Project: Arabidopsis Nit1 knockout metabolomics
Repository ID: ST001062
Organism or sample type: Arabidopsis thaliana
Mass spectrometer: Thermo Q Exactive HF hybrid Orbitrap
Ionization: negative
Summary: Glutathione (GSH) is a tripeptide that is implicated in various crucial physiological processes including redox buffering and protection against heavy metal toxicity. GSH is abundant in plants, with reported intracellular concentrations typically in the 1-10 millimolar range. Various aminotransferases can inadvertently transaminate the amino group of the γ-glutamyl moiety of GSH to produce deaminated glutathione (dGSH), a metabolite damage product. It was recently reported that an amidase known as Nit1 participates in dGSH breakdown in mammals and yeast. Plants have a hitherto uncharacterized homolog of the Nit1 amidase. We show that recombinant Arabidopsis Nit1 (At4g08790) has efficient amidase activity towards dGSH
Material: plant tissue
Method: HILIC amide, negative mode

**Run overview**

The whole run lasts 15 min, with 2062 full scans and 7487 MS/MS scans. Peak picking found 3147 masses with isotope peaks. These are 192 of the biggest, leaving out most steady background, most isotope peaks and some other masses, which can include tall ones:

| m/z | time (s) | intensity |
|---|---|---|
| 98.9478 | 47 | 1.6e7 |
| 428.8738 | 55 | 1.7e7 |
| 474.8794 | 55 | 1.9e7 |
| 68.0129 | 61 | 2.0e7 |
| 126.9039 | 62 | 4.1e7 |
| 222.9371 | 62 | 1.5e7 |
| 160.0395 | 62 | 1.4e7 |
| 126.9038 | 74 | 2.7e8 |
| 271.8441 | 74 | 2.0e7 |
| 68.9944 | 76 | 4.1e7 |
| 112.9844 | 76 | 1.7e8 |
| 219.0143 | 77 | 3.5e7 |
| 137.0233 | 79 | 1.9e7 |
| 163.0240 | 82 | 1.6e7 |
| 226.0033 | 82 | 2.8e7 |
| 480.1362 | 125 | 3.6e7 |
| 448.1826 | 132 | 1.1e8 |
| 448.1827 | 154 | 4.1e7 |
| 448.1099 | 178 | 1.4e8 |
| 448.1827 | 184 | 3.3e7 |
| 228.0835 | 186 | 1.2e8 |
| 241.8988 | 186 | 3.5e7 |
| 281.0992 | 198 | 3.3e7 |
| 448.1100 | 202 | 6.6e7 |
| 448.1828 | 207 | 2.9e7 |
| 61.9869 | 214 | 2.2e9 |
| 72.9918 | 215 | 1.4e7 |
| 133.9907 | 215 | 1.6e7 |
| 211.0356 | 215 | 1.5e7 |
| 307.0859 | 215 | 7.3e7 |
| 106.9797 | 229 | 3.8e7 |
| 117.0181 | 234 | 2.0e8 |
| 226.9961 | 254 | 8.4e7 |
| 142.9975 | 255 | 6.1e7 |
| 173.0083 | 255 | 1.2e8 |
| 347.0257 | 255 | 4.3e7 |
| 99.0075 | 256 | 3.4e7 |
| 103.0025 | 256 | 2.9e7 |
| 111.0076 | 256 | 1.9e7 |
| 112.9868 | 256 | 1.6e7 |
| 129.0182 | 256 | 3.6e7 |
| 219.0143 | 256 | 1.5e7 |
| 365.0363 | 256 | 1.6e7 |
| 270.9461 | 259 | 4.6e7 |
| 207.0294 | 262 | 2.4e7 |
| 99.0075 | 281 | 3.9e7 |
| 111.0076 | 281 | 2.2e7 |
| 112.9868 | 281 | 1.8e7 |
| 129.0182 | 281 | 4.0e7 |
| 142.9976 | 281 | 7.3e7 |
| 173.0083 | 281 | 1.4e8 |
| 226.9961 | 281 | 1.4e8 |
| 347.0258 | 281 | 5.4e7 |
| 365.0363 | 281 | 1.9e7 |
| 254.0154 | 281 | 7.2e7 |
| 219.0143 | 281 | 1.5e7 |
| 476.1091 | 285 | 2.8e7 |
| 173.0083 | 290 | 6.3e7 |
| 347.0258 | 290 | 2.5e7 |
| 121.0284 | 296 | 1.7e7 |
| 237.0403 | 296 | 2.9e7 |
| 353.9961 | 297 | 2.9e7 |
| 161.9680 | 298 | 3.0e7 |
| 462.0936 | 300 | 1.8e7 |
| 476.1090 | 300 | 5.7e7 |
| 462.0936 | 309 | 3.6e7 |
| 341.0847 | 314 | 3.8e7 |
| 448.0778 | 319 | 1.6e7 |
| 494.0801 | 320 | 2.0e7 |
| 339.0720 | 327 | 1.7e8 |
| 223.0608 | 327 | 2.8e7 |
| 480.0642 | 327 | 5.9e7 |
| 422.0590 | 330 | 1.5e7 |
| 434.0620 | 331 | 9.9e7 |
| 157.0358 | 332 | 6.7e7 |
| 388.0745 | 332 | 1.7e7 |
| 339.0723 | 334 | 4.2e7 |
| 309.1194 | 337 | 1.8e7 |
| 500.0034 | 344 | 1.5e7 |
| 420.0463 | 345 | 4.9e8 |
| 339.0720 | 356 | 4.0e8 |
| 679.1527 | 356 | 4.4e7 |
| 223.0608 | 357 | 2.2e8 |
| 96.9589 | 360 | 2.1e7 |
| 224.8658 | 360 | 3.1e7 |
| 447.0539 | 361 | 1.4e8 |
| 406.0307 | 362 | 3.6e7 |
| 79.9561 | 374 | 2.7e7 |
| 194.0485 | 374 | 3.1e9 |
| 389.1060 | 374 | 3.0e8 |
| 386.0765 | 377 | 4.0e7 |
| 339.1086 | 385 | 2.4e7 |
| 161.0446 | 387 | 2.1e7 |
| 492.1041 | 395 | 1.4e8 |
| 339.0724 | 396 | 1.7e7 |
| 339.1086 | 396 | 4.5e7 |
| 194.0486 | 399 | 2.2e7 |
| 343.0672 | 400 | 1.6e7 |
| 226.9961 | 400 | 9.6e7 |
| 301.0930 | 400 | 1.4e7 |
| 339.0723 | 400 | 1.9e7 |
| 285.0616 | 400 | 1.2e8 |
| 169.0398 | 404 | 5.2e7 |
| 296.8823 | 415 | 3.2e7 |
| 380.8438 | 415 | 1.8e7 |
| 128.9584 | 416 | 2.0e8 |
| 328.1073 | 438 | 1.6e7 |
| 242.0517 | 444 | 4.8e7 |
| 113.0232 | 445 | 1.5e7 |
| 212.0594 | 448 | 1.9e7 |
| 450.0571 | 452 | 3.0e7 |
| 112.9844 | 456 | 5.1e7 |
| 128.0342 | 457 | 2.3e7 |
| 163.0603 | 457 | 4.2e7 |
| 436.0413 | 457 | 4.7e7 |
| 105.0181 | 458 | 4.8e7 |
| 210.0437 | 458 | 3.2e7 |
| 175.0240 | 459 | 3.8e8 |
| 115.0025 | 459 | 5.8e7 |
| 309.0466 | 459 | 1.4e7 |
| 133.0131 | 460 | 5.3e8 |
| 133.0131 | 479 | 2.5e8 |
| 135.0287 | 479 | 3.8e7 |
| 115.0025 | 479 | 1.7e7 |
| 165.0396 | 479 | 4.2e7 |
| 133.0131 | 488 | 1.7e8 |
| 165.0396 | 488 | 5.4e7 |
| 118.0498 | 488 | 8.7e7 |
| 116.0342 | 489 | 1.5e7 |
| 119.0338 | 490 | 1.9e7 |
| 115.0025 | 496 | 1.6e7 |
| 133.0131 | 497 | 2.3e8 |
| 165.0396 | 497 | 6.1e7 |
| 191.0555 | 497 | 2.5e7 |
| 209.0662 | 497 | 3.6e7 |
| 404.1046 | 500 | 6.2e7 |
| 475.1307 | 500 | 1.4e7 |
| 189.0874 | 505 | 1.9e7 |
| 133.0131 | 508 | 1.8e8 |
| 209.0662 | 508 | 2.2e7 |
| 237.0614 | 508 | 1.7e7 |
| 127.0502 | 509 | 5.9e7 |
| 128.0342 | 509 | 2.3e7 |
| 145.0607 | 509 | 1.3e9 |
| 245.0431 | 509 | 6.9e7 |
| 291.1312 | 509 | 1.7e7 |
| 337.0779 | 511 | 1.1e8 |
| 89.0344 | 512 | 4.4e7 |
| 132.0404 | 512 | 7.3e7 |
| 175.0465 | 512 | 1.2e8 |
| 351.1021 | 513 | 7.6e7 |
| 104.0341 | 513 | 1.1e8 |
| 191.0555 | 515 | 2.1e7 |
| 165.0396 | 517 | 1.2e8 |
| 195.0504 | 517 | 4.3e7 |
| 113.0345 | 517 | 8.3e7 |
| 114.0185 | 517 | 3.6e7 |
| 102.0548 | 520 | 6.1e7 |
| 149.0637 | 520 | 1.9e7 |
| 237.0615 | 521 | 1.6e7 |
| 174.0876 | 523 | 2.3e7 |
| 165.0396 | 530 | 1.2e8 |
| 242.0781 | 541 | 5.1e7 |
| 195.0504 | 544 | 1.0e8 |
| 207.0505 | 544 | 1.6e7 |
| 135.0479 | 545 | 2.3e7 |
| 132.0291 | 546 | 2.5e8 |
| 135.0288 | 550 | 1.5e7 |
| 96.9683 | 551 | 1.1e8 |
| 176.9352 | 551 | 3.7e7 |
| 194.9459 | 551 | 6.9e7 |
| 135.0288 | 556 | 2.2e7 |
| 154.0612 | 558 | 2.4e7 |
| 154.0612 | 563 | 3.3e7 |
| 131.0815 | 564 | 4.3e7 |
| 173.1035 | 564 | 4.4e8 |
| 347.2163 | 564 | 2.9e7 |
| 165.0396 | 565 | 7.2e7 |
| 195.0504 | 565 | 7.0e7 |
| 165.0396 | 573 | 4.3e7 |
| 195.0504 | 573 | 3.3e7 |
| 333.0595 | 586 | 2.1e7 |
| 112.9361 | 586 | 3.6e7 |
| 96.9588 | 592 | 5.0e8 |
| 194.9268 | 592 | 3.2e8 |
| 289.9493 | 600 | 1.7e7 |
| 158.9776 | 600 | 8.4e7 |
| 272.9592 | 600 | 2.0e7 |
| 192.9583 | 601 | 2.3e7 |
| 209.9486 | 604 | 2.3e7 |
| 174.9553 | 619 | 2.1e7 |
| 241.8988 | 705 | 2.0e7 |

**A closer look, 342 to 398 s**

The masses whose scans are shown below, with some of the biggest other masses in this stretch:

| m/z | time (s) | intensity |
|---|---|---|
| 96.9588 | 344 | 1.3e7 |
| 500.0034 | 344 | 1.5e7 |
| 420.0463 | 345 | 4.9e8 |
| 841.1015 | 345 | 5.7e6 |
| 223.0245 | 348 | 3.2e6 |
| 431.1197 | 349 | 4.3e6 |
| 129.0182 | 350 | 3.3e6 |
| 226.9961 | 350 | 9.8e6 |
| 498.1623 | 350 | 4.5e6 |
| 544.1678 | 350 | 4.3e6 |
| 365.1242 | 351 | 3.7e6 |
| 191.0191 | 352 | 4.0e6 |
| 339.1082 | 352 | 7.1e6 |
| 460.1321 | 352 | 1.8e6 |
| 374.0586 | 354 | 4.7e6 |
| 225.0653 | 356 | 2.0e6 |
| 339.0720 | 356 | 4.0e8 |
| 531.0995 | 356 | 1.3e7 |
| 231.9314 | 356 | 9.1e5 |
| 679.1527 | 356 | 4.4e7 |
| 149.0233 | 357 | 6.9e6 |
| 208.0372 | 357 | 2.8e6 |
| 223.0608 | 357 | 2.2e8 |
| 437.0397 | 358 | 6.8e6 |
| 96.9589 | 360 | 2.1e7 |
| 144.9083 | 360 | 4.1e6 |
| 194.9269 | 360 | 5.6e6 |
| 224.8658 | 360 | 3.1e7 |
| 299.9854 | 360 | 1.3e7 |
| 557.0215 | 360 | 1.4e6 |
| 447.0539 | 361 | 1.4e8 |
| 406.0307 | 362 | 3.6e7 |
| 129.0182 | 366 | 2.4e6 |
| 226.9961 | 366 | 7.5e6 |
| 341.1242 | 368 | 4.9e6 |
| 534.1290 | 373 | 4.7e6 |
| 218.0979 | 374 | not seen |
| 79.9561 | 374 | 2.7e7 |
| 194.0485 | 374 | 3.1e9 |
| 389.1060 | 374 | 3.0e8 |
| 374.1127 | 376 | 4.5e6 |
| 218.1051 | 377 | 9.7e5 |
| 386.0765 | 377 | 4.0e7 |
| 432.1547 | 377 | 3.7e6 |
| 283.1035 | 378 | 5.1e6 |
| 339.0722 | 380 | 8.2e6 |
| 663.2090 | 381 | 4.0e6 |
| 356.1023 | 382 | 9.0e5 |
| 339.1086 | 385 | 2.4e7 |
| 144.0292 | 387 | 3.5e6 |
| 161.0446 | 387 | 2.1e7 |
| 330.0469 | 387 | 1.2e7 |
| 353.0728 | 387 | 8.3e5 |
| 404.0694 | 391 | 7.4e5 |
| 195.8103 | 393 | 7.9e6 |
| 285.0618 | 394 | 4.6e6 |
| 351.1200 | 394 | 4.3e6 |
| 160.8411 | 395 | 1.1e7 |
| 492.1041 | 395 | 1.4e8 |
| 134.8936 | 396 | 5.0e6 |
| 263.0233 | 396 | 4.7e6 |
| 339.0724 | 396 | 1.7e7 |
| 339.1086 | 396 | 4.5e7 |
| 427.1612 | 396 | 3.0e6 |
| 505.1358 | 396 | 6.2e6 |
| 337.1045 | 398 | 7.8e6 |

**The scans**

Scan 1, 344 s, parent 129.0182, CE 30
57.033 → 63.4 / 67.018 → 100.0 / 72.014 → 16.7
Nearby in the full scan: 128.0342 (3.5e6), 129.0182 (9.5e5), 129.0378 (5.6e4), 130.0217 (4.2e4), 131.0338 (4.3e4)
Best ion formula, uncertain: C5H5O4-.
Peak assignments:
67.018 = C4H3O- (loss of CH2O3)
57.033 = C3H5O- (loss of C2O3)

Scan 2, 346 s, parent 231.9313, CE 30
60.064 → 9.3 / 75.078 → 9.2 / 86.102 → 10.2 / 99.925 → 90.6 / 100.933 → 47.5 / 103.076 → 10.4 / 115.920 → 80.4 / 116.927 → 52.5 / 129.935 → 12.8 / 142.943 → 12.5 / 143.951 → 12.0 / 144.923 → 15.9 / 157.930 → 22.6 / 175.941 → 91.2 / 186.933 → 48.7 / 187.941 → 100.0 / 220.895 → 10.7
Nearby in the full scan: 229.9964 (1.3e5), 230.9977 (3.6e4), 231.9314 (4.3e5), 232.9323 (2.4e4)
Likely inorganic or metal-containing ion.

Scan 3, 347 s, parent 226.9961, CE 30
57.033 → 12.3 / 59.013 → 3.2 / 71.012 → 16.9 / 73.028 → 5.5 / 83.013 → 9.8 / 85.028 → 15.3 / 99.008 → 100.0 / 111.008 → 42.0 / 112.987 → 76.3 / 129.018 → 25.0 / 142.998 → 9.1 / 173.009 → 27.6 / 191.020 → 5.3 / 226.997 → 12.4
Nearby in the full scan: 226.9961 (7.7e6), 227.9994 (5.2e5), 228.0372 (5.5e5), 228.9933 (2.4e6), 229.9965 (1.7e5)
C6H8ClO7-; most likely C6H9ClO7 as [M-H]-. No structure assigned.
Possible structures (probability):
O=C1OC(C(O)CO)C2(O)OC12O as [M+Cl]- 0.08
5-[(1S)-1,2-dihydroxyethyl]-4-hydroperoxyoxolane-2,3-dione, O=C1OC(C(O)CO)C(OO)C1=O as [M+Cl]- 0.07
5-[(1S)-1,2-dihydroxyethyl]-3,3-dihydroxyoxolane-2,4-dione, O=C1OC(C(O)CO)C(=O)C1(O)O as [M+Cl]- 0.06
O=C(O)C(O)C(O)C(Cl)C(O)C(=O)O as [M-H]- (in silico) 0.04
none of these 0.75
Peak assignments:
226.997 = precursor
191.020 = C6H7O7- (loss of HCl)
173.009 = C6H5O6-
142.998 = C5H3O5-
129.018 = C5H5O4- (loss of CH3ClO3)
112.987 = C4HO4-
111.008 = C5H3O3-
99.008 = C4H3O3- (loss of C2H5ClO4)
85.028 = C4H5O2- (loss of C2H3ClO5)
83.013 = C4H3O2- (loss of C2H5ClO5)
73.028 = C3H5O2- (loss of C3H3ClO5)
71.012 = C3H3O2- (loss of C3H5ClO5)
57.033 = C3H5O- (loss of C3H3ClO6)

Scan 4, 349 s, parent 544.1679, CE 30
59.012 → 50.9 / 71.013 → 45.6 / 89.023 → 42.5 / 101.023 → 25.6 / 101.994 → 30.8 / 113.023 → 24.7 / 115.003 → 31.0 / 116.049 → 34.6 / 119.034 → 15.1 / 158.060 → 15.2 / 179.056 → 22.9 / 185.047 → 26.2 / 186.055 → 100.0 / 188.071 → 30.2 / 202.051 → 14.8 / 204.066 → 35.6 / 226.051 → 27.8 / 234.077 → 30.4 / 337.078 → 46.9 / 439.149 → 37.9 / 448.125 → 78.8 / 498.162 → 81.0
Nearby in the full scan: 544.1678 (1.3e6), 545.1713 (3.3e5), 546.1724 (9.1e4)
Best ion formula, uncertain: C23H30NO14-.
Peak assignments:
234.077 = C12H12NO4-
226.051 = C13H8NO3-
204.066 = C11H10NO3-
202.051 = C11H8NO3-
188.071 = C11H10NO2-
186.055 = C11H8NO2-
179.056 = C6H11O6-
158.060 = C10H8NO-
119.034 = C4H7O4-
116.049 = C8H6N-
115.003 = C4H3O4-
113.023 = C5H5O3-
101.023 = C4H5O3-
89.023 = C3H5O3-
71.013 = C3H3O2-
59.012 = C2H3O2-

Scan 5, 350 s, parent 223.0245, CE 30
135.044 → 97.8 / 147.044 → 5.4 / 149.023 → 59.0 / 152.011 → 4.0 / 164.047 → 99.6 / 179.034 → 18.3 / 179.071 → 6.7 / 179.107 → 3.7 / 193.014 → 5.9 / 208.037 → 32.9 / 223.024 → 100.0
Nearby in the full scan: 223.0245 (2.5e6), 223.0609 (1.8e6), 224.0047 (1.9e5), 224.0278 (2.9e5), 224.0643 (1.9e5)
C10H7O6-; most likely C10H8O6 as [M-H]-. No structure assigned.
Peak assignments:
223.024 = precursor
193.014 = C9H5O5- (loss of CH2O)
179.034 = C9H7O4- (loss of CO2)
149.023 = C8H5O3- (loss of C2H2O3)
135.044 = C8H7O2- (loss of C2O4)

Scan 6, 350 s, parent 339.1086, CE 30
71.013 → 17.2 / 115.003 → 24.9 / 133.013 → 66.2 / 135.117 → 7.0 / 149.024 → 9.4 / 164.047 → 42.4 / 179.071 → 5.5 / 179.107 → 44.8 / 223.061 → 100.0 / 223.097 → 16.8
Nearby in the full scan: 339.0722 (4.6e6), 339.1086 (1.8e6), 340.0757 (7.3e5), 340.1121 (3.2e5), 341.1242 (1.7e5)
C16H19O8-; most likely C16H20O8 as [M-H]-. No structure assigned. The spectrum may be mixed.
Peak assignments:
223.097 = C12H15O4- (loss of C4H4O4)
223.061 = C11H11O5- (loss of C5H8O3)
179.107 = C11H15O2- (loss of C5H4O6)
149.024 = C8H5O3- (loss of C8H14O5)
135.117 = C10H15-
133.013 = C4H5O5-
115.003 = C4H3O4-
71.013 = C3H3O2-

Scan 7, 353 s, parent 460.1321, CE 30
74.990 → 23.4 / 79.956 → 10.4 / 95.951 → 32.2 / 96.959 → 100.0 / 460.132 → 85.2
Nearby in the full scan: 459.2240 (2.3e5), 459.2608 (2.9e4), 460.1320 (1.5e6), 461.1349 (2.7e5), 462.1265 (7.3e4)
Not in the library, but it fragments like (Methylsulfanyl)octyl glucosinolate (CSCCCCCCCCC(=NOS(=O)(=O)O)SC1OC(CO)C(O)C(O)C1O) offset by -15.9772 = +O -S. So [M-H]- of C16H31NO10S2.
Peak assignments:
460.132 = precursor
96.959 = HO4S-
74.990 = C2H3OS-

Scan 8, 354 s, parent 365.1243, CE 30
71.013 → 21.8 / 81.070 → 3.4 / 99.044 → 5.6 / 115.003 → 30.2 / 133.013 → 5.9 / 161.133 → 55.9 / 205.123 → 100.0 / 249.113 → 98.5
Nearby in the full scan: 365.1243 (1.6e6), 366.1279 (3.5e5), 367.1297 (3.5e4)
The ion is C18H21O8-.
Peak assignments:
205.123 = C13H17O2- (loss of C5H4O6)
161.133 = C12H17-
133.013 = C4H5O5-
115.003 = C4H3O4-
99.044 = C5H7O2-
71.013 = C3H3O2-

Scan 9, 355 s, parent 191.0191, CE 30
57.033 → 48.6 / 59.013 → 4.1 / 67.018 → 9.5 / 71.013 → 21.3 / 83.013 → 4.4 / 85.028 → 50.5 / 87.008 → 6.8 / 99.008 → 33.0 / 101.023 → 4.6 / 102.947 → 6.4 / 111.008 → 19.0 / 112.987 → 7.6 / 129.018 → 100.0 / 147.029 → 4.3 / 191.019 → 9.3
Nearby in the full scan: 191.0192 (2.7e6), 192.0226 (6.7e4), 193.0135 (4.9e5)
[M-H]- of C6H8O7; a weak lead is Citric acid, O=C(O)CC(O)(CC(=O)O)C(=O)O or something close to it.
Possible structures for C6H8O7 [M-H]- (probability):
Citric acid, O=C(O)CC(O)(CC(=O)O)C(=O)O 0.37
Glucaro-1,4-lactone, O=C1OC(C(O)C(=O)O)C(O)C1O 0.05
none of these 0.58
Peak assignments:
191.019 = precursor
147.029 = C5H7O5- (loss of CO2)
129.018 = C5H5O4- (loss of CH2O3)
112.987 = C4HO4- (loss of C2H6O3)
111.008 = C5H3O3- (loss of CH4O4)
101.023 = C4H5O3- (loss of C2H2O4)
99.008 = C4H3O3- (loss of C2H4O4)
87.008 = C3H3O3- (loss of C3H4O4)
85.028 = C4H5O2- (loss of C2H2O5)
83.013 = C4H3O2- (loss of C2H4O5)
71.013 = C3H3O2- (loss of C3H4O5)
67.018 = C4H3O- (loss of C2H4O6)
59.013 = C2H3O2- (loss of C4H4O5)
57.033 = C3H5O- (loss of C3H2O6)

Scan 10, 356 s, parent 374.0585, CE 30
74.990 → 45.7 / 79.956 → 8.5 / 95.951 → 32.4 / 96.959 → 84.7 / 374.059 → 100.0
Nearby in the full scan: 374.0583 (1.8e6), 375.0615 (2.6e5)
Tentative formulas, best first: C11H20NO9S2- 0.25.

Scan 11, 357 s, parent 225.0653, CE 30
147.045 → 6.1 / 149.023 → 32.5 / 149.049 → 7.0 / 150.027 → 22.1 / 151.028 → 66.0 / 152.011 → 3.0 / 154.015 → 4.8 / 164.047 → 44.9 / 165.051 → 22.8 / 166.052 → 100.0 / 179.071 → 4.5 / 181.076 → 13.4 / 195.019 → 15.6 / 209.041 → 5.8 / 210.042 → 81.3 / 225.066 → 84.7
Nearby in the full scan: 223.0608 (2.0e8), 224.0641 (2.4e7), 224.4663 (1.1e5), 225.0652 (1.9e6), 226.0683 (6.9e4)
Tentative formulas, best first: C13H9N2O2- 0.14.

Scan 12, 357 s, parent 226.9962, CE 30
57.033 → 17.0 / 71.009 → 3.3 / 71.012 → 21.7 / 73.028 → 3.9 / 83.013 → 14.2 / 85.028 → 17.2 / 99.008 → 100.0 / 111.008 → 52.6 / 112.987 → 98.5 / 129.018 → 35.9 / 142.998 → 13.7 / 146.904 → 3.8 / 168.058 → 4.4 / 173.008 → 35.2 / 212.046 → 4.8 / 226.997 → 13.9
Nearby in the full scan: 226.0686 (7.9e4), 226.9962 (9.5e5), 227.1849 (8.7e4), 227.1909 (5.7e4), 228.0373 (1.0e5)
C6H8ClO7-; most likely C6H9ClO7 as [M-H]-. No structure assigned.
Possible structures (probability):
O=C1OC(C(O)CO)C2(O)OC12O as [M+Cl]- 0.08
5-[(1S)-1,2-dihydroxyethyl]-4-hydroperoxyoxolane-2,3-dione, O=C1OC(C(O)CO)C(OO)C1=O as [M+Cl]- 0.07
5-[(1S)-1,2-dihydroxyethyl]-3,3-dihydroxyoxolane-2,4-dione, O=C1OC(C(O)CO)C(=O)C1(O)O as [M+Cl]- 0.06
O=C(O)C(O)C(O)C(Cl)C(O)C(=O)O as [M-H]- (in silico) 0.04
none of these 0.75
Peak assignments:
173.008 = C6H5O6-
142.998 = C5H3O5-
129.018 = C5H5O4- (loss of CH3ClO3)
112.987 = C4HO4-
111.008 = C5H3O3-
99.008 = C4H3O3- (loss of C2H5ClO4)
85.028 = C4H5O2- (loss of C2H3ClO5)
83.013 = C4H3O2- (loss of C2H5ClO5)
71.012 = C3H3O2- (loss of C3H5ClO5)
57.033 = C3H5O- (loss of C3H3ClO6)

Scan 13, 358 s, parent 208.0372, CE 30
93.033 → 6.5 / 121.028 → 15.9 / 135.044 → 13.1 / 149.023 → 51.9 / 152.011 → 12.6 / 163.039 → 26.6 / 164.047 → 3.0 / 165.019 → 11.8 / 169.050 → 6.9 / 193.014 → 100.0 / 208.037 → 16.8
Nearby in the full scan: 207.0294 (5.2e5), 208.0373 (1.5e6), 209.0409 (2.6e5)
Tentative formulas, best first: C6H11NO5P- 0.53. The first would be C6H12NO5P as [M-H]-. If C6H11NO5P-: assigned product ions: 152.011 C3H7NO4P-, 93.033 C6H5O-.

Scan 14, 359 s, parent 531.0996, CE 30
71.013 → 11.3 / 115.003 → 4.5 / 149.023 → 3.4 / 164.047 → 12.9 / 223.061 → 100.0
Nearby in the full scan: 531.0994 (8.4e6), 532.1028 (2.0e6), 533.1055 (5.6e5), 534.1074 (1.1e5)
Tentative formulas, best first: C21H23O16- 0.73; C22H27O11S2- 0.14. The first would be C21H24O16 as [M-H]-. If C21H23O16-: peaks explained: 223.061 C11H11O5-, 115.003 C4H3O4-, 71.013 C3H3O2-.

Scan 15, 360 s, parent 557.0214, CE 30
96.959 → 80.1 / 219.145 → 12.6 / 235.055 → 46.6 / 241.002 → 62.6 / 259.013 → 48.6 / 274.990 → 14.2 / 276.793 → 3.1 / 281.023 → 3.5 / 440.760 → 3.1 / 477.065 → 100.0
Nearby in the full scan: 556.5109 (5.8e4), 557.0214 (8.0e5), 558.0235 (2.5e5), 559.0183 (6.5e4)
Best ion formula, uncertain: C17H21N2O13S3-.
Possible structures for C17H22N2O13S3 [M-H]- (probability):
COn1cc(CC(=NOS(=O)(=O)O)SC2OC(CO)C(O)C(OS(=O)(=O)O)C2O)c2ccccc21 (in silico) 0.15
none of these 0.85
Peak assignments:
96.959 = HO4S-

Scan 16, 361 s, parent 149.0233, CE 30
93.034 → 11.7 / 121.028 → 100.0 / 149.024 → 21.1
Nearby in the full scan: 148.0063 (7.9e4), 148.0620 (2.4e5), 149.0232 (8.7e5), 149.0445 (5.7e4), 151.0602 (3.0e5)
Best ion formula, uncertain: C8H5O3-.
Peak assignments:
149.024 = precursor
121.028 = C7H5O2- (loss of CO)
93.034 = C6H5O- (loss of C2O2)

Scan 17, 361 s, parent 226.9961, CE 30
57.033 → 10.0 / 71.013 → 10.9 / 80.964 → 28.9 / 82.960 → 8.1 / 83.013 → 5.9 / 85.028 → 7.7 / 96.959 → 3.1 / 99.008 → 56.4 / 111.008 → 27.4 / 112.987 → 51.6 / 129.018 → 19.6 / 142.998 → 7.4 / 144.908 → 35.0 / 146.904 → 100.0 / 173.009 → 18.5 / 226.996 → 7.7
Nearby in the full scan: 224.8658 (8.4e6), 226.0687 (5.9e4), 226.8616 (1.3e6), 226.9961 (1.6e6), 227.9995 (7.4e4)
Best ion formula, uncertain: C6H8ClO7-.
Possible structures (probability):
O=C(O)C(O)C(O)C(Cl)C(O)C(=O)O as [M-H]- (in silico) 0.06
5-[(1S)-1,2-dihydroxyethyl]-3,3-dihydroxyoxolane-2,4-dione, O=C1OC(C(O)CO)C(=O)C1(O)O as [M+Cl]- 0.04
O=C(O)C(O)C(O)C(O)C(O)C(=O)Cl as [M-H]- (in silico) 0.03
O=C(O)C(O)C(O)C(O)C(Cl)C(=O)O as [M-H]- (in silico) 0.03
none of these 0.84
Peak assignments:
226.996 = precursor
173.009 = C6H5O6-
142.998 = C5H3O5-
129.018 = C5H5O4- (loss of CH3ClO3)
112.987 = C4HO4-
111.008 = C5H3O3-
99.008 = C4H3O3- (loss of C2H5ClO4)
85.028 = C4H5O2- (loss of C2H3ClO5)
83.013 = C4H3O2- (loss of C2H5ClO5)
71.013 = C3H3O2- (loss of C3H5ClO5)
57.033 = C3H5O- (loss of C3H3ClO6)

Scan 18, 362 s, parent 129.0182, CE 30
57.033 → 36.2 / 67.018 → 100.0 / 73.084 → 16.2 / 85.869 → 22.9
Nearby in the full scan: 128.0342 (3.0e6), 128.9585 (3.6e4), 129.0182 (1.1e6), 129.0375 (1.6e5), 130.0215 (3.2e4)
Best ion formula, uncertain: C5H5O4-.
Peak assignments:
67.018 = C4H3O- (loss of CH2O3)
57.033 = C3H5O- (loss of C2O3)

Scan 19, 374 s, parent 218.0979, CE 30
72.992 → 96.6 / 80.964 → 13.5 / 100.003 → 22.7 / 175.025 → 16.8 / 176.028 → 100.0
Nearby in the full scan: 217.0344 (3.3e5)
Unknown.

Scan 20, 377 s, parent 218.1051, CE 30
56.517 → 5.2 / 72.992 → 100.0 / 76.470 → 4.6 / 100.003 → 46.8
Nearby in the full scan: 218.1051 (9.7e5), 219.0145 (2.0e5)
Best ion formula, uncertain: C9H16NO5-. A better scan would help confirm this.
Peak assignments:
100.003 = C3H2NO3- (loss of C6H14O2)
72.992 = C2HO3- (loss of C7H15NO2)

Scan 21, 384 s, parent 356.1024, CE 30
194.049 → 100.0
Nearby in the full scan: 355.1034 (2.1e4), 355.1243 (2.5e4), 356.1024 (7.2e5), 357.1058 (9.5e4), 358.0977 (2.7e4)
Neutral losses: C6H10O5 to 194.049. Tentative formulas, best first: C12H22NO9S- 0.48.

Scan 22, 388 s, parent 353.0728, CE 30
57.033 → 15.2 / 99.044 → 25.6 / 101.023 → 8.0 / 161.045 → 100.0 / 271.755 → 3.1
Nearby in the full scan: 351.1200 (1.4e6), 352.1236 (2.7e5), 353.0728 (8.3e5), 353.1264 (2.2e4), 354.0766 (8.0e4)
Best ion formula, uncertain: C12H17O12-.
Peak assignments:
161.045 = C6H9O5- (loss of C6H8O7)
101.023 = C4H5O3-
99.044 = C5H7O2-
57.033 = C3H5O-

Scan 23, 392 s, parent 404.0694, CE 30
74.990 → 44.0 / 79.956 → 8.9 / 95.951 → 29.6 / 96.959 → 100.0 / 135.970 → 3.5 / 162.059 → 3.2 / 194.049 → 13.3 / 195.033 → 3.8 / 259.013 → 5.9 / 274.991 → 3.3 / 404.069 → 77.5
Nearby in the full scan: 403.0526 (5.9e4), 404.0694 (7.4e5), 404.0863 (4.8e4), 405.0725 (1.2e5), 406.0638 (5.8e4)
Tentative formulas, best first: C12H22NO10S2- 0.14; C21H14N3O4S- 0.10.

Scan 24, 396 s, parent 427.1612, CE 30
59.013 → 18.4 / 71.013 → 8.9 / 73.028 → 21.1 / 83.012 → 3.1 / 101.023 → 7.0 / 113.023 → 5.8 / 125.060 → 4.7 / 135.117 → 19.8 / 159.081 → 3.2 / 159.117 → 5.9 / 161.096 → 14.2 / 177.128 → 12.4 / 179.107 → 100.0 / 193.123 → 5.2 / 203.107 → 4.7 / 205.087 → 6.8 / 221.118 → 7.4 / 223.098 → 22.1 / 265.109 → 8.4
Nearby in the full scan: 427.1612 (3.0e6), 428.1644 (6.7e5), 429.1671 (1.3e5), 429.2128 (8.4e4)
C20H27O10-; most likely C20H28O10 as [M-H]-. No structure assigned.
Peak assignments:
221.118 = C13H17O3-
203.107 = C13H15O2-
193.123 = C12H17O2-
179.107 = C11H15O2-
177.128 = C12H17O-
161.096 = C11H13O-
159.117 = C12H15-
135.117 = C10H15-
125.060 = C7H9O2-
113.023 = C5H5O3-
101.023 = C4H5O3-
73.028 = C3H5O2-
71.013 = C3H3O2-
59.013 = C2H3O2-

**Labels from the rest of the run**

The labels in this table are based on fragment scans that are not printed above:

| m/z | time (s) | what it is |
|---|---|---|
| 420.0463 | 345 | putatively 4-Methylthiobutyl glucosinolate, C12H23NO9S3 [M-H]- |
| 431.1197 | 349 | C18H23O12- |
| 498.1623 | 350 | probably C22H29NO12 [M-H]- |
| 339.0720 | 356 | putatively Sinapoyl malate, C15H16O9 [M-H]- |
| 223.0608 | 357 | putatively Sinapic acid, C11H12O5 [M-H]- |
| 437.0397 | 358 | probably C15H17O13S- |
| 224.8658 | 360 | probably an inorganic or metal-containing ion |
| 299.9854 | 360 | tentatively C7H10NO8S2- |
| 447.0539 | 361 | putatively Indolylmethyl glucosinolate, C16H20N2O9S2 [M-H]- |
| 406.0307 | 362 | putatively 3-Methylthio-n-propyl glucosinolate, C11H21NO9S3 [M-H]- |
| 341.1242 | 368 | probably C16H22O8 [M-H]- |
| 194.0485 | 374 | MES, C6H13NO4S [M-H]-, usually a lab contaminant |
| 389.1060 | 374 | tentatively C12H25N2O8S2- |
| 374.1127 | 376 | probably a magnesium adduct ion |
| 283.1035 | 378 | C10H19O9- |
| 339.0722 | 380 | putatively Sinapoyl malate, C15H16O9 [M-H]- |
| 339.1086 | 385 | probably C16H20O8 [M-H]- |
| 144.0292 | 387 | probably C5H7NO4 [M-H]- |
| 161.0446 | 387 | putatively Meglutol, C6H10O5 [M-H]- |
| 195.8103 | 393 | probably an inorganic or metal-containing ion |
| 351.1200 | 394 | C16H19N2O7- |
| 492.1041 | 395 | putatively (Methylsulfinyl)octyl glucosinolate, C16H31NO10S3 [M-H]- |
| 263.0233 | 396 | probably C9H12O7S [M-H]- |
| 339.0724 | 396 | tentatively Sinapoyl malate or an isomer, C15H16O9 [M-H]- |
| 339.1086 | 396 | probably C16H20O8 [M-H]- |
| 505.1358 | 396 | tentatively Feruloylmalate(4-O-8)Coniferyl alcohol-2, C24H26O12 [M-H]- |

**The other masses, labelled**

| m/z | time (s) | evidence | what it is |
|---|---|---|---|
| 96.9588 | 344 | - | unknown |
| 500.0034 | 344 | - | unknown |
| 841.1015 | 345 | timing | probably [2M-H]- of the molecule that gives 420.0463 (putatively 4-Methylthiobutyl glucosinolate) |
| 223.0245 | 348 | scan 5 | probably C10H8O6 [M-H]- |
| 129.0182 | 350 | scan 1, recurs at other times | tentatively C5H5O4- (perhaps background, or a peak's tail) |
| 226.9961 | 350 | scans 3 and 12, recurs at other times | probably C6H9ClO7 [M-H]- (perhaps background, or a peak's tail) |
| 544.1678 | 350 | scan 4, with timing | probably [M+HCOO]- of the molecule that gives 498.1623 (C22H29NO12) |
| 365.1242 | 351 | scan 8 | C18H21O8- |
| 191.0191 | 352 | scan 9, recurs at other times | tentatively Citric acid or an isomer, C6H8O7 [M-H]- (perhaps background, or a peak's tail) |
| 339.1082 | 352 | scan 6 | probably C16H20O8 [M-H]- (the spectrum may be mixed) |
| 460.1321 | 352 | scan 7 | probably C16H31NO10S2 [M-H]- |
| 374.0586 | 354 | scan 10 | unknown |
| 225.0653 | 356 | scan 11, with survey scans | probably an isotope peak of 223.0608 |
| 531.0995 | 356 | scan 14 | unknown |
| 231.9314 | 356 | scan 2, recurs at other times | probably an inorganic or metal-containing ion (perhaps background, or a peak's tail) |
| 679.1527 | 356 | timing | probably [2M-H]- of the molecule that gives 339.0720 (putatively Sinapoyl malate) |
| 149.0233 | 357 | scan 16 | tentatively C8H5O3- |
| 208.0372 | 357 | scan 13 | unknown |
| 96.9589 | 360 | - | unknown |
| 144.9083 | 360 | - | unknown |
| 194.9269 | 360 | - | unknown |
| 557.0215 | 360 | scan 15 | tentatively C17H21N2O13S3- |
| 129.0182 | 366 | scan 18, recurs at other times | tentatively C5H5O4- (perhaps background, or a peak's tail) |
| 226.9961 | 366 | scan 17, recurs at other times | tentatively C6H8ClO7- (perhaps background, or a peak's tail) |
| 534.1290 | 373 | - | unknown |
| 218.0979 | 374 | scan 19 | unknown |
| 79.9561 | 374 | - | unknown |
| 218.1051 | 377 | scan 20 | tentatively C9H16NO5- |
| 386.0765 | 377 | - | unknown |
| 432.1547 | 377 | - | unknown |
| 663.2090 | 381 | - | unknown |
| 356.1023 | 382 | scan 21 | unknown |
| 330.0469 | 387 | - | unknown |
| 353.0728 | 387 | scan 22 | tentatively C12H17O12- |
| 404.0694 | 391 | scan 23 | unknown |
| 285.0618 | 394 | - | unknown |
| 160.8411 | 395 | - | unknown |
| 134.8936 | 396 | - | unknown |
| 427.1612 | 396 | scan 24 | probably C20H28O10 [M-H]- |
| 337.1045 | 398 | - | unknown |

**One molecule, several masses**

- At 345 s, 2 masses probably come from one molecule, putatively 4-Methylthiobutyl glucosinolate (C12H23NO9S3): 420.0463 [M-H]- and 841.1015 [2M-H]-.
- At 350 s, 2 masses probably come from one molecule, C22H29NO12: 498.1623 [M-H]- and 544.1678 [M+HCOO]-.
- At 356 s, 2 masses probably come from one molecule, putatively Sinapoyl malate (C15H16O9): 339.0720 [M-H]- and 679.1527 [2M-H]-.